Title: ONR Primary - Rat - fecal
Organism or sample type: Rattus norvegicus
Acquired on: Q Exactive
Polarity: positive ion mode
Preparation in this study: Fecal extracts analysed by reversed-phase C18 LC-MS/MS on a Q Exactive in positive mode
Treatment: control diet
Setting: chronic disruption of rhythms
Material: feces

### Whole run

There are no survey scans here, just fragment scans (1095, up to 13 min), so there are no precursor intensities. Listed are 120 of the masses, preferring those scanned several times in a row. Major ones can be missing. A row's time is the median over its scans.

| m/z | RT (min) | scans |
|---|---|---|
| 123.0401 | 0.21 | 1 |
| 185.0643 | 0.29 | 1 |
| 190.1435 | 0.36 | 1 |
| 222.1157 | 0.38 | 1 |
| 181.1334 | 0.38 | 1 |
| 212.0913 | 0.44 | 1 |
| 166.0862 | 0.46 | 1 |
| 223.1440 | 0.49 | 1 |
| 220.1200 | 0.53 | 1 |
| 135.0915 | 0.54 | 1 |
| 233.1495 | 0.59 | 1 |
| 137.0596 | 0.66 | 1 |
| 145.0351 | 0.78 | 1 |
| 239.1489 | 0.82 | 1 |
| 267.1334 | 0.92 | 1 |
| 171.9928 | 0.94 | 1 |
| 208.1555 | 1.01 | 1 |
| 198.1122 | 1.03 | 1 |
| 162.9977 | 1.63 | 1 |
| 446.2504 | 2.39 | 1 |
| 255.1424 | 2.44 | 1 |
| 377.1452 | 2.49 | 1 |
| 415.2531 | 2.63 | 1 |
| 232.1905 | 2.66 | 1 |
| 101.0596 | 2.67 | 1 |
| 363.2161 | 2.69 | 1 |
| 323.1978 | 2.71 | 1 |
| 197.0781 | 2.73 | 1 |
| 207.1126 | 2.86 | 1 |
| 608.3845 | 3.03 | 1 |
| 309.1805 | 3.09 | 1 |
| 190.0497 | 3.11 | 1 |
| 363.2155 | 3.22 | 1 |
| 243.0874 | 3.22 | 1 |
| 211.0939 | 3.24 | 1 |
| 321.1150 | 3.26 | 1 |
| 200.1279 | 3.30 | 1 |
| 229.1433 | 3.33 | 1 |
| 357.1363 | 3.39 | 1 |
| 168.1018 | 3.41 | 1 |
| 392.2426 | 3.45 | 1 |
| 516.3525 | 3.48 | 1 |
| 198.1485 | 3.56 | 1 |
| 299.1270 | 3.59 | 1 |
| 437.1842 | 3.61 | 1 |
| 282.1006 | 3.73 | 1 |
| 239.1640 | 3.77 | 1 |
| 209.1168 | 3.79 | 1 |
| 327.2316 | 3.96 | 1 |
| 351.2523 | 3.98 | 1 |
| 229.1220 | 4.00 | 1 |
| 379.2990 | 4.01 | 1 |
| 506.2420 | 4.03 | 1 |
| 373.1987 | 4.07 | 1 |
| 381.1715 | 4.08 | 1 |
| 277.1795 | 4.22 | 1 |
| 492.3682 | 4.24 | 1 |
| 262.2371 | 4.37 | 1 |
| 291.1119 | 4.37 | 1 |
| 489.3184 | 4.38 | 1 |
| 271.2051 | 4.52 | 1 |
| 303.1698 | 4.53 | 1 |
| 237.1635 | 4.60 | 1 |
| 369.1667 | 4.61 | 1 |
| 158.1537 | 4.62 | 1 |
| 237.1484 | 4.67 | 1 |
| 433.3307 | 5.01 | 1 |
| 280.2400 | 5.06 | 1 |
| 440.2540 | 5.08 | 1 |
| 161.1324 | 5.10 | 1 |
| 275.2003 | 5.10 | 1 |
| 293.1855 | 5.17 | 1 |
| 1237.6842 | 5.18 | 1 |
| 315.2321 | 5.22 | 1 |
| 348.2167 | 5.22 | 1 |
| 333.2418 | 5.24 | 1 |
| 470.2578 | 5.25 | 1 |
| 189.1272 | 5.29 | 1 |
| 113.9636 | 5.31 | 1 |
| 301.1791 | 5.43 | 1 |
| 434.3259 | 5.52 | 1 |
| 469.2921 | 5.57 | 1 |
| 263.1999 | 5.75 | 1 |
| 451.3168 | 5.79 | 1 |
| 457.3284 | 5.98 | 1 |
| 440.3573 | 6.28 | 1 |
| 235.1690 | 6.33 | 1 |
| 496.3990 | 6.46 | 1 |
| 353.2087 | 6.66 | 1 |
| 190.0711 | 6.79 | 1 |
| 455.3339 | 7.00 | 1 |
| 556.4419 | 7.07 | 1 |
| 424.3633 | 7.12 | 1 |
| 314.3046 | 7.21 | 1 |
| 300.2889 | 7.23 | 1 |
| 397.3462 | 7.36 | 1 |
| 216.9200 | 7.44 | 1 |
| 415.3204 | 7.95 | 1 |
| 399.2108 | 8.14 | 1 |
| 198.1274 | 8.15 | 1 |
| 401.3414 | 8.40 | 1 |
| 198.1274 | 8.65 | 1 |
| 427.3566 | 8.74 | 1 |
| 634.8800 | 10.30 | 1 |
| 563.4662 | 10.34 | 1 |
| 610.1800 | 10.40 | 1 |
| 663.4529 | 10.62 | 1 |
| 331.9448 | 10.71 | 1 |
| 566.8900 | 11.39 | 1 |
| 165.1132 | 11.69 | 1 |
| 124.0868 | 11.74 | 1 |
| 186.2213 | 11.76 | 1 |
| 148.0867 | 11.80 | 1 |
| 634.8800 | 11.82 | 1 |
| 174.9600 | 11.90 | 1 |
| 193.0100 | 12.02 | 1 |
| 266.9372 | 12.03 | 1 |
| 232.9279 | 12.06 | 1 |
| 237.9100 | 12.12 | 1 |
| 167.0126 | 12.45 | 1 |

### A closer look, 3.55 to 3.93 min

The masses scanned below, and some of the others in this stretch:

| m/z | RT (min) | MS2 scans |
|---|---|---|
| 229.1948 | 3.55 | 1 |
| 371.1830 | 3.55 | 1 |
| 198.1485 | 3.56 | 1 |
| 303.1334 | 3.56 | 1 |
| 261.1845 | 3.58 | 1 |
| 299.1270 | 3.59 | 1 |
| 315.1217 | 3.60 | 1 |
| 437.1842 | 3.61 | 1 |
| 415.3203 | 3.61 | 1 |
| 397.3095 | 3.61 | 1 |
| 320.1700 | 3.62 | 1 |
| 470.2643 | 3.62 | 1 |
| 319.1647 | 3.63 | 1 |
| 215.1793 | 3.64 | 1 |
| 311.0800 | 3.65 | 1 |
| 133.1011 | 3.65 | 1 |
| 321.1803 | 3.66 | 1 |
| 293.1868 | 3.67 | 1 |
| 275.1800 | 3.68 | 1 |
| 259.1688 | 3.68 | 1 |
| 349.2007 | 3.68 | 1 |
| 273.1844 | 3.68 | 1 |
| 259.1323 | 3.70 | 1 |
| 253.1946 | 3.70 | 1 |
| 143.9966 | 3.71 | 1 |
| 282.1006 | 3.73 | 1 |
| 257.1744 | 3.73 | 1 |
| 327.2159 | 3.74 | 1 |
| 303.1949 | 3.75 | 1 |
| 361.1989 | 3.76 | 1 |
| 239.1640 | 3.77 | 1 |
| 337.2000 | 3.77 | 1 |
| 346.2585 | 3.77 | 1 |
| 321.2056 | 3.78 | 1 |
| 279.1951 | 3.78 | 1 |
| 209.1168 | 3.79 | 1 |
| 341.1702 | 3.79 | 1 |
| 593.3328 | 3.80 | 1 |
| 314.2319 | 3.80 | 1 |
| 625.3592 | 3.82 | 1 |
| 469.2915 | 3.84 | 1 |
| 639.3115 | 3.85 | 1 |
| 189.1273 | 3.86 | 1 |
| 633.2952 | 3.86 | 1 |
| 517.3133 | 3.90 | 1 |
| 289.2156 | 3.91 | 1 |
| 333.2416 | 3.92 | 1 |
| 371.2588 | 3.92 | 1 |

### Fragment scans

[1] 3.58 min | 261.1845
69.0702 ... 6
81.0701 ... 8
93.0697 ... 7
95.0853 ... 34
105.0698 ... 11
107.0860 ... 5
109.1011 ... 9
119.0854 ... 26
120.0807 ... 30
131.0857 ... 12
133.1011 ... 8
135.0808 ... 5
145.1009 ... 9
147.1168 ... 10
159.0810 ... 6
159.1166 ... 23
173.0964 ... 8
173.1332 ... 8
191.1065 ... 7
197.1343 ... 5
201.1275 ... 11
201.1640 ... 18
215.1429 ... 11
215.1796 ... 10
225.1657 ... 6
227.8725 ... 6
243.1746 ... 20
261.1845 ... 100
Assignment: Precursor loses H2O to 243.1746, CH2O2 to 215.1796, C2H6O to 215.1429, C2H4O2 to 201.1640. By mass alone: 173.1332 C13H17+, 159.1166 C12H15+, 147.1168 C11H15+, 145.1009 C11H13+, 135.0808 C9H11O+, 133.1011 C10H13+, 131.0857 C10H11+, 119.0854 C9H11+, 109.1011 C8H13+, 107.0860 C8H11+, 105.0698 C8H9+, 95.0853 C7H11+, 93.0697 C7H9+, 81.0701 C6H9+, 69.0702 C5H9+.

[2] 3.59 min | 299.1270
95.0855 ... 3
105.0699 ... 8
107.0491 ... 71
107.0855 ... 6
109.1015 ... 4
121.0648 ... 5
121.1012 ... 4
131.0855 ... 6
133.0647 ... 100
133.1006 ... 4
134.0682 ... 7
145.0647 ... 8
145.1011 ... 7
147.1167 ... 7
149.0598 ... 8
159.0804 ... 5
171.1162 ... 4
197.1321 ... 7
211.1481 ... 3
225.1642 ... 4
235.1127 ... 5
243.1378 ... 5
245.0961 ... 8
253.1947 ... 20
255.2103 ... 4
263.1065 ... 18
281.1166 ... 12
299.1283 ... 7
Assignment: [M+H]+ of C18H18O4. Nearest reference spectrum Enterolactone, O=C1OCC(Cc2cccc(O)c2)C1Cc1cccc(O)c1; the fit is partial, so an isomer is as likely. Compound class: Lignans, neolignans and related compounds / Furanoid lignans.
Peak formulas, by exact mass: 299.1283 precursor | 281.1166 C18H17O3+ (loss of H2O) | 263.1065 C18H15O2+ (loss of 2 H2O) | 245.0961 C18H13O+ (loss of 3 H2O) | 235.1127 C17H15O+ (loss of CH2O2 + H2O) | 159.0804 C11H11O+ | 149.0598 C9H9O2+ | 145.0647 C10H9O+ | 133.0647 C9H9O+ | 121.0648 C8H9O+ | 107.0491 C7H7O+ | 105.0699 C8H9+

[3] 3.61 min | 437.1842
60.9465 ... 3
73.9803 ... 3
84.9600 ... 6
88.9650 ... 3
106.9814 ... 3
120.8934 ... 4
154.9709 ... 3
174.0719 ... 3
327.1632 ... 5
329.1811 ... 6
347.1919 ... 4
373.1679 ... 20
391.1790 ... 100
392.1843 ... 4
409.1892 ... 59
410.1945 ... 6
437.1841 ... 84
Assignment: Tentative formulas, best first: C20H29N4O5S+, score 0.16. Precursor loses CO to 409.1892, CH2O2 to 391.1790, CH2O2 + H2O to 373.1679.

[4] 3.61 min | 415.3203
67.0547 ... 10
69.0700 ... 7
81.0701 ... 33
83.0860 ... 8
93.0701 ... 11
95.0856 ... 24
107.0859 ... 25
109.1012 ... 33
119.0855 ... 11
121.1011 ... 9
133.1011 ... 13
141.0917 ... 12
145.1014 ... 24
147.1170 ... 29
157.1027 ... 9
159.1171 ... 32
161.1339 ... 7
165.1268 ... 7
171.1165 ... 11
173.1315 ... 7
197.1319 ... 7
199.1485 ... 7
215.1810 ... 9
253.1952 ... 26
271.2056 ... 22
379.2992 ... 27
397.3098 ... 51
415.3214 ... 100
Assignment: The ion is C27H43O3+. Confidence 1.00.
Peak formulas, by exact mass: 415.3214 precursor | 397.3098 C27H41O2+ (loss of H2O) | 379.2992 C27H39O+ (loss of 2 H2O) | 271.2056 C19H27O+ | 253.1952 C19H25+ | 199.1485 C15H19+ | 197.1319 C15H17+ | 171.1165 C13H15+ | 165.1268 C11H17O+ | 159.1171 C12H15+ | 147.1170 C11H15+ | 145.1014 C11H13+ | 141.0917 C8H13O2+ | 133.1011 C10H13+ | 121.1011 C9H13+ | 119.0855 C9H11+ | 109.1012 C8H13+ | 107.0859 C8H11+ | 95.0856 C7H11+ | 93.0701 C7H9+ | 83.0860 C6H11+ | 81.0701 C6H9+ | 69.0700 C5H9+ | 67.0547 C5H7+

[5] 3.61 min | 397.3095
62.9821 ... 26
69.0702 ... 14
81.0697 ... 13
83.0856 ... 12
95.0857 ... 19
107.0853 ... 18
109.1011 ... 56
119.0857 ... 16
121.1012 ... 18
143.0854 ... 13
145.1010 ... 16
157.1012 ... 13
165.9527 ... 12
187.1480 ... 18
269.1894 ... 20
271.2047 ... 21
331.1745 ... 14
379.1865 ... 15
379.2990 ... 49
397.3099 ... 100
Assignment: The ion is C27H41O2+. Confidence 0.99.
Peak formulas, by exact mass: 397.3099 precursor | 379.2990 C27H39O+ (loss of H2O) | 271.2047 C19H27O+ | 269.1894 C19H25O+ | 187.1480 C14H19+ | 157.1012 C12H13+ | 145.1010 C11H13+ | 143.0854 C11H11+ | 121.1012 C9H13+ | 119.0857 C9H11+ | 109.1011 C8H13+ | 107.0853 C8H11+ | 95.0857 C7H11+ | 83.0856 C6H11+ | 81.0697 C6H9+ | 69.0702 C5H9+
Ranked candidates for C27H44O4 [M+H-2H2O]+: Calcitetrol, C=C1C(=CC=C2CCCC3(C)C2CCC3C(C)CCC(O)C(C)(C)O)CC(O)CC1O: 0.07 | CC(CO)CC=CC(C)C1CCC2C3=CC(O)C4(O)CC(O)CCC4(C)C3CCC21C (in silico): 0.04 | something else: 0.89

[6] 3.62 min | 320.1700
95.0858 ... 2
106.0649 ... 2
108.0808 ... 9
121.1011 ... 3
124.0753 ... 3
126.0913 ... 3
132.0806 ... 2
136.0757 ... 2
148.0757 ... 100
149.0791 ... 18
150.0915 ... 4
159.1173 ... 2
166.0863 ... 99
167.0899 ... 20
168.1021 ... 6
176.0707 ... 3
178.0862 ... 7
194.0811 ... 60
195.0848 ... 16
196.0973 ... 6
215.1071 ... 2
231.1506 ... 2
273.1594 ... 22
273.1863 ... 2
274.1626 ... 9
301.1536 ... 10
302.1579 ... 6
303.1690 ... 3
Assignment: By mass alone: 108.0808 C7H10N+.

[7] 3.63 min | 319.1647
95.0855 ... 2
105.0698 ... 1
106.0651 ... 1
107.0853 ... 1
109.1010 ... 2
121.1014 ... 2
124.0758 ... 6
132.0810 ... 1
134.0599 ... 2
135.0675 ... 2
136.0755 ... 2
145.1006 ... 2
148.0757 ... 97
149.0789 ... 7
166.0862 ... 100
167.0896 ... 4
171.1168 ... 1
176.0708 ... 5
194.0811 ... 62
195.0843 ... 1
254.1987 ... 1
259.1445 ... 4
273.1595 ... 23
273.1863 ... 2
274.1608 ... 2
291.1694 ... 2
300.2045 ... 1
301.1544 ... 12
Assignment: C17H23N2O4+; most likely C17H22N2O4 as [M+H]+. No structure assigned. Confidence 0.94.
Peak formulas, by exact mass: 301.1544 C17H21N2O3+ (loss of H2O) | 273.1595 C16H21N2O2+ (loss of CH2O2) | 194.0811 C10H12NO3+ | 176.0708 C10H10NO2+ | 166.0862 C9H12NO2+ | 148.0757 C9H10NO+ | 124.0758 C7H10NO+

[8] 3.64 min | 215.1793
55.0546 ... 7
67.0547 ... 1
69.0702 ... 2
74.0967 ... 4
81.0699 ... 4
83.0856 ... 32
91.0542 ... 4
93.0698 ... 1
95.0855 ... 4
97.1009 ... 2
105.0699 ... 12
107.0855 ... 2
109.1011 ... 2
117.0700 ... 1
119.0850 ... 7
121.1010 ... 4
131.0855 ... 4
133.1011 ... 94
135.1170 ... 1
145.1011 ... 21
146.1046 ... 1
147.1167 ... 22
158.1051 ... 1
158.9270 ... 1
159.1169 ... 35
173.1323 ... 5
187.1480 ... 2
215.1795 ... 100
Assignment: The ion is C16H23+. Confidence 1.00.
Peak formulas, by exact mass: 215.1795 precursor | 173.1323 C13H17+ (loss of C3H6) | 159.1169 C12H15+ (loss of C4H8) | 147.1167 C11H15+ (loss of C5H8) | 145.1011 C11H13+ (loss of C5H10) | 133.1011 C10H13+ (loss of C6H10) | 131.0855 C10H11+ (loss of C6H12) | 121.1010 C9H13+ (loss of C7H10) | 119.0850 C9H11+ (loss of C7H12) | 105.0699 C8H9+ | 95.0855 C7H11+ | 91.0542 C7H7+ | 83.0856 C6H11+ | 81.0699 C6H9+ | 55.0546 C4H7+

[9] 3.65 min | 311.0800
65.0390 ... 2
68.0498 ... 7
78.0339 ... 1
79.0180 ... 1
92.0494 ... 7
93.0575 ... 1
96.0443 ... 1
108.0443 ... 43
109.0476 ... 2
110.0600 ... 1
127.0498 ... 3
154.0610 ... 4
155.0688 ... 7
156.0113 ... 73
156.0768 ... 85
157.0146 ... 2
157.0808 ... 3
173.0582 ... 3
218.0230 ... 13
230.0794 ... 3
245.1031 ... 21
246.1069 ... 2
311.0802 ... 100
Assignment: Putatively Sulfadimethoxine (C12H14N4O4S, [M+H]+): COc1cc(NS(=O)(=O)c2ccc(N)cc2)nc(OC)n1 Ambiguous: Sulfadoxine (COc1ncnc(NS(=O)(=O)c2ccc(N)cc2)c1OC) fits too.
Peak formulas, by exact mass: 311.0802 precursor | 245.1031 C12H13N4O2+ (loss of H2O2S) | 218.0230 C6H8N3O4S+ (loss of C6H7N) | 156.0768 C6H10N3O2+ | 156.0113 C6H6NO2S+ | 154.0610 C6H8N3O2+ | 127.0498 C5H7N2O2+ | 110.0600 C6H8NO+ | 108.0443 C6H6NO+ | 92.0494 C6H6N+ | 65.0390 C5H5+

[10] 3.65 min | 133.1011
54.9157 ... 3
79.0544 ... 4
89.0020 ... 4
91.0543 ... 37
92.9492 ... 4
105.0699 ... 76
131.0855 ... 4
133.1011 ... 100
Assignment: The ion is C10H13+. Confidence 1.00.
Peak formulas, by exact mass: 133.1011 precursor | 105.0699 C8H9+ (loss of C2H4) | 91.0543 C7H7+ (loss of C3H6) | 79.0544 C6H7+ (loss of C4H6)

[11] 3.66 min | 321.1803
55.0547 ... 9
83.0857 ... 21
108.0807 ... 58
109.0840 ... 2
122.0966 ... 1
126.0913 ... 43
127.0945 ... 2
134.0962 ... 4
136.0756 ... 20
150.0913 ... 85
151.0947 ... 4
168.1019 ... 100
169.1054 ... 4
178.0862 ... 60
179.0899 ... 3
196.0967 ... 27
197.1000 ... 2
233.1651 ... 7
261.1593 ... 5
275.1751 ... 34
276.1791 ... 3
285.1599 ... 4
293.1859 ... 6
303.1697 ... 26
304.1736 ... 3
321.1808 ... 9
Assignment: C17H25N2O4+; most likely C17H24N2O4 as [M+H]+. No structure assigned. Confidence 0.92.
Peak formulas, by exact mass: 321.1808 precursor | 303.1697 C17H23N2O3+ (loss of H2O) | 293.1859 C16H25N2O3+ (loss of CO) | 285.1599 C17H21N2O2+ (loss of 2 H2O) | 275.1751 C16H23N2O2+ (loss of CH2O2) | 261.1593 C15H21N2O2+ (loss of C2H4O2) | 233.1651 C14H21N2O+ (loss of C3H4O3) | 196.0967 C10H14NO3+ | 178.0862 C10H12NO2+ | 168.1019 C9H14NO2+ | 150.0913 C9H12NO+ | 136.0756 C8H10NO+ | 134.0962 C9H12N+ | 126.0913 C7H12NO+ | 108.0807 C7H10N+ | 83.0857 C6H11+ | 55.0547 C4H7+

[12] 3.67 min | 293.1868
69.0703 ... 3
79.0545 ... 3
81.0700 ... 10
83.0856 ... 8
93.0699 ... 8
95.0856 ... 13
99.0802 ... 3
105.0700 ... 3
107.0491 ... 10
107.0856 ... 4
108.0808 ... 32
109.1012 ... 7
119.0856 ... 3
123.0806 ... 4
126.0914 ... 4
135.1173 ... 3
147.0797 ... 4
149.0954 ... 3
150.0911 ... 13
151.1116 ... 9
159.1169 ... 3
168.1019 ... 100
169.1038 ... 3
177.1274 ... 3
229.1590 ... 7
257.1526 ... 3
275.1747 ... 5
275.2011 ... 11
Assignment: Best ion formula, uncertain: C16H25N2O3+. This scan alone may not settle the call. Confidence 0.85.
Peak formulas, by exact mass: 275.1747 C16H23N2O2+ (loss of H2O) | 168.1019 C9H14NO2+ | 151.1116 C10H15O+ | 150.0911 C9H12NO+ | 126.0914 C7H12NO+ | 123.0806 C8H11O+ | 109.1012 C8H13+ | 108.0808 C7H10N+ | 107.0491 C7H7O+ | 95.0856 C7H11+ | 93.0699 C7H9+ | 83.0856 C6H11+ | 81.0700 C6H9+

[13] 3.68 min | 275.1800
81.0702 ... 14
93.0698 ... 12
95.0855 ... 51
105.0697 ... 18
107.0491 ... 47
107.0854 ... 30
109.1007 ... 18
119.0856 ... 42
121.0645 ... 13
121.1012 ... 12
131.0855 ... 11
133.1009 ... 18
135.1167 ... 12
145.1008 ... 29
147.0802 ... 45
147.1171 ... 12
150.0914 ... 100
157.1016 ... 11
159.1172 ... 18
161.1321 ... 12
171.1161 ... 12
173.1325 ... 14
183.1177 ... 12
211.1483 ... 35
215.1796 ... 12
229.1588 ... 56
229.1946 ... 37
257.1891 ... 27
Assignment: By mass alone: 157.1016 C12H13+, 145.1008 C11H13+, 131.0855 C10H11+, 119.0856 C9H11+, 109.1007 C8H13+, 105.0697 C8H9+, 95.0855 C7H11+, 93.0698 C7H9+, 81.0702 C6H9+.

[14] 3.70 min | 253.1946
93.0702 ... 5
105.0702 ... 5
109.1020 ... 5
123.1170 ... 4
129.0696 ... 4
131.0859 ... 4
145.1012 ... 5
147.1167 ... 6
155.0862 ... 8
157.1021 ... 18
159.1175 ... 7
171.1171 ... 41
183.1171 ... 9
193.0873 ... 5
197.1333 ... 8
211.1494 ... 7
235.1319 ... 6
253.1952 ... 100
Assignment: Best ion formula, uncertain: C19H25+. Confidence 0.86.
Peak formulas, by exact mass: 253.1952 precursor | 197.1333 C15H17+ (loss of C4H8) | 183.1171 C14H15+ (loss of C5H10) | 171.1171 C13H15+ (loss of C6H10) | 159.1175 C12H15+ (loss of C7H10) | 157.1021 C12H13+ (loss of C7H12) | 155.0862 C12H11+ (loss of C7H14) | 147.1167 C11H15+ | 145.1012 C11H13+ | 131.0859 C10H11+ | 129.0696 C10H9+ | 123.1170 C9H15+ | 109.1020 C8H13+ | 105.0702 C8H9+ | 93.0702 C7H9+

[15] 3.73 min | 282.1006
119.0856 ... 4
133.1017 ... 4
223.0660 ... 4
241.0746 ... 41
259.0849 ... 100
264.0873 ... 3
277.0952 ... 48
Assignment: Likely metal adduct ion. Confidence 0.75.

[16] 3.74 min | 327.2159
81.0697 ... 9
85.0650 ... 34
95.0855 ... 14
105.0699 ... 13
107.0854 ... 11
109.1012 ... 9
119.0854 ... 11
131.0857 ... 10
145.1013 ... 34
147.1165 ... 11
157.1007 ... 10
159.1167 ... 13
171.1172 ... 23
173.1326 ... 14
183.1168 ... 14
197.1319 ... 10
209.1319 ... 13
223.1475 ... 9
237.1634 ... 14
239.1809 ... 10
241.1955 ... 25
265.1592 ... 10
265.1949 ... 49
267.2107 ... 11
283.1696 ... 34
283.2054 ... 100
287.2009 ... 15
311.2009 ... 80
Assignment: The ion is C18H31O5+. This scan alone may not settle the call. Some main peaks are unassigned, so the spectrum may be mixed.

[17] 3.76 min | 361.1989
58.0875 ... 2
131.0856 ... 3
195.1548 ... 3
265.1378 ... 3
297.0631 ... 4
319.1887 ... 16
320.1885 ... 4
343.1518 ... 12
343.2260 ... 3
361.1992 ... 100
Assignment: Precursor loses C2H2O to 319.1887. By mass alone: 131.0856 C10H11+.

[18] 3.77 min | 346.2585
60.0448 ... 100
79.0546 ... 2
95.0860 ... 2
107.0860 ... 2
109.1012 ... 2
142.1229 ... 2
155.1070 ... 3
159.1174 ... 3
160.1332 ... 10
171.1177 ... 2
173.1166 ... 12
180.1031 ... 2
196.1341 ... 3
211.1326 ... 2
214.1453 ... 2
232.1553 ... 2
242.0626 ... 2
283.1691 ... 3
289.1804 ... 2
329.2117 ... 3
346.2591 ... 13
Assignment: Best ion formula, uncertain: C18H36NO5+. This scan alone may not settle the call. Confidence 0.77.
Peak formulas, by exact mass: 346.2591 precursor | 173.1166 C9H17O3+ | 160.1332 C8H18NO2+ | 60.0448 C2H6NO+

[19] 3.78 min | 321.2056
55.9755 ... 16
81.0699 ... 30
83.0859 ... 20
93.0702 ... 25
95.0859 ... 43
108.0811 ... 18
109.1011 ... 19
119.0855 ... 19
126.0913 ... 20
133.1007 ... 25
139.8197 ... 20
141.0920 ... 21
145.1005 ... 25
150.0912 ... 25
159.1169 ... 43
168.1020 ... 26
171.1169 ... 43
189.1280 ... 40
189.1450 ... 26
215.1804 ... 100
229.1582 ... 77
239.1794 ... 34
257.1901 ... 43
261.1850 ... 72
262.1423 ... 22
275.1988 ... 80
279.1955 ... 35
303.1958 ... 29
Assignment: C19H29O4+; most likely C19H28O4 as [M+H]+. No structure assigned. Confidence 0.85.
Peak formulas, by exact mass: 303.1958 C19H27O3+ (loss of H2O) | 279.1955 C17H27O3+ (loss of C2H2O) | 261.1850 C17H25O2+ (loss of C2H4O2) | 257.1901 C18H25O+ (loss of CH2O2 + H2O) | 239.1794 C18H23+ | 229.1582 C16H21O+ (loss of C3H8O3) | 215.1804 C16H23+ | 189.1280 C13H17O+ | 171.1169 C13H15+ | 159.1169 C12H15+ | 145.1005 C11H13+ | 141.0920 C8H13O2+ | 133.1007 C10H13+ | 119.0855 C9H11+ | 109.1011 C8H13+ | 95.0859 C7H11+ | 93.0702 C7H9+ | 83.0859 C6H11+ | 81.0699 C6H9+

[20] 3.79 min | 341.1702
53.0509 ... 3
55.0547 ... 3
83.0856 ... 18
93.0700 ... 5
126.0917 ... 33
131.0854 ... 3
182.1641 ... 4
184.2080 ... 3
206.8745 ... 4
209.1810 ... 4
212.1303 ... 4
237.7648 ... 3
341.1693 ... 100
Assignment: Best ion formula, uncertain: C16H25N2O6+. Confidence 0.60.
Peak formulas, by exact mass: 341.1693 precursor | 212.1303 C14H16N2+• | 131.0854 C10H11+ | 126.0917 C7H12NO+ | 93.0700 C7H9+ | 83.0856 C6H11+ | 55.0547 C4H7+

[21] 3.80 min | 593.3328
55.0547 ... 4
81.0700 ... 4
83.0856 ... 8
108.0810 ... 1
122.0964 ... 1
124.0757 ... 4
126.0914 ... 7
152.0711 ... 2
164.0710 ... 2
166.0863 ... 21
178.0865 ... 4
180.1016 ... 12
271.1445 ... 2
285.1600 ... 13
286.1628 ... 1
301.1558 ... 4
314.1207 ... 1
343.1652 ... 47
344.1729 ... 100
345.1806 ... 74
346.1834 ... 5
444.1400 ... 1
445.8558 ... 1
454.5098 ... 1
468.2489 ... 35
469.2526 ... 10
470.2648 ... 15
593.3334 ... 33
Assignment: C33H45N4O6+; most likely C33H44N4O6 as [M+H]+. No structure assigned. Confidence 0.84.
Peak formulas, by exact mass: 593.3334 precursor | 470.2648 C26H36N3O5+ | 468.2489 C26H34N3O5+ | 345.1806 C19H25N2O4+ | 344.1729 C19H24N2O4+• | 343.1652 C19H23N2O4+ | 285.1600 C17H21N2O2+ | 180.1016 C10H14NO2+ | 166.0863 C9H12NO2+ | 126.0914 C7H12NO+ | 124.0757 C7H10NO+ | 83.0856 C6H11+ | 81.0700 C6H9+ | 55.0547 C4H7+
Ranked candidates for C33H44N4O6 [M+H]+: CCC1=C(C)C(=O)NC1CC1=NC(=Cc2[nH]c(CC3NC(=O)C(CC)C3C)c(C)c2CCC(=O)O)C(CCC(=O)O)=C1C (in silico): 0.12 | CCC=C(C)C(Cc1[nH]c(C=C2N=C(CC3NC(=O)C(C)=C3CC)C(C)=C2CCC(=O)O)c(CCC(=O)O)c1C)NC=O: 0.04 | something else: 0.84

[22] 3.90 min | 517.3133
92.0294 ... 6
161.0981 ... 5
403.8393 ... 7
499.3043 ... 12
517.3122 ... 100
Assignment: C28H46NaO7+; most likely C28H46O7 as [M+Na]+. No structure assigned.

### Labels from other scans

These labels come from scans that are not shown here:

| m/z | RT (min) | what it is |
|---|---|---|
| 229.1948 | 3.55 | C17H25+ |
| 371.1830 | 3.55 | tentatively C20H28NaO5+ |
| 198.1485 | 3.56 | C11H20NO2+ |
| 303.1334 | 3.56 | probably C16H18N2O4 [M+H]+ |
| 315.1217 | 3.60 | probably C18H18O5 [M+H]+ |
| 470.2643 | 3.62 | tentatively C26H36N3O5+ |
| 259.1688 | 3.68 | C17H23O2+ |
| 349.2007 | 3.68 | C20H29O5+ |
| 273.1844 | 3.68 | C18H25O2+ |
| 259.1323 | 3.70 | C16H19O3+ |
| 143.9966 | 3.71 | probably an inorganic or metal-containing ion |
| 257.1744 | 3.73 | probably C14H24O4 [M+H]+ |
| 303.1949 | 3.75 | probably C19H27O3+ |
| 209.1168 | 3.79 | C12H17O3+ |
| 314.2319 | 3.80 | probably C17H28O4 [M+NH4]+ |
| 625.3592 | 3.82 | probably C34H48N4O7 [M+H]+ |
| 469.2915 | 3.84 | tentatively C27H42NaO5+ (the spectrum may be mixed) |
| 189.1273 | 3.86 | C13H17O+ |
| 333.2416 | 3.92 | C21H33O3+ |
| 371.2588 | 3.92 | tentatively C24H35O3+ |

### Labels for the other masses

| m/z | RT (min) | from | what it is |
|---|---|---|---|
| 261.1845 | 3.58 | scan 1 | unlabelled |
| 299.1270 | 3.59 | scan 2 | tentatively Enterolactone or an isomer, C18H18O4 [M+H]+ |
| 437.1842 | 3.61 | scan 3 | unlabelled |
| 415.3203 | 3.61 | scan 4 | C27H43O3+ |
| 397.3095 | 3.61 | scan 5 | C27H41O2+ |
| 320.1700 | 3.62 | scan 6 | unlabelled |
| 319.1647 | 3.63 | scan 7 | probably C17H22N2O4 [M+H]+ |
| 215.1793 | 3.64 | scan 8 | C16H23+ |
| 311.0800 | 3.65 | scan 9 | putatively Sulfadimethoxine or an isomer, C12H14N4O4S [M+H]+, often an added standard |
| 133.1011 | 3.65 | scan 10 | C10H13+ |
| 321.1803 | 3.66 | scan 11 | probably C17H24N2O4 [M+H]+ |
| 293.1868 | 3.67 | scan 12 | tentatively C16H25N2O3+ |
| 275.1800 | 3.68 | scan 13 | unlabelled |
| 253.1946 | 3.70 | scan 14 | tentatively C19H25+ |
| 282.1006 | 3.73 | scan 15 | probably a metal adduct ion |
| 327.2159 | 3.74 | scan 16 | probably C18H31O5+ (the spectrum may be mixed) |
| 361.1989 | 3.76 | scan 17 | unlabelled |
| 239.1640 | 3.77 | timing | probably [M+H-H2O]+ of the molecule that gives 257.1744 (C14H24O4) |
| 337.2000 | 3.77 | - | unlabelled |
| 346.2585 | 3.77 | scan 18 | tentatively C18H36NO5+ |
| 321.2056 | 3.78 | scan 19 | probably C19H28O4 [M+H]+ |
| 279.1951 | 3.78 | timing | probably [M+H-H2O]+ of the molecule that gives 314.2319 (C17H28O4) |
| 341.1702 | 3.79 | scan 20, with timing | tentatively C16H25N2O6+, though it may just be [M+2Na-H]+ of the molecule that gives 314.2319 (C17H28O4) |
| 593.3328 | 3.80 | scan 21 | probably C33H44N4O6 [M+H]+ |
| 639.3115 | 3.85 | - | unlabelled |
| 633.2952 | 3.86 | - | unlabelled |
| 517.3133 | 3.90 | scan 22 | probably C28H46O7 [M+Na]+ |
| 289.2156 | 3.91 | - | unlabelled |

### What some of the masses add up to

- At 3.73 min, 2 masses probably come from one molecule, C14H24O4: 257.1744 [M+H]+ and 239.1640 [M+H-H2O]+.
- At 3.80 min, 2 masses probably come from one molecule, C17H28O4: 314.2319 [M+NH4]+ and 279.1951 [M+H-H2O]+.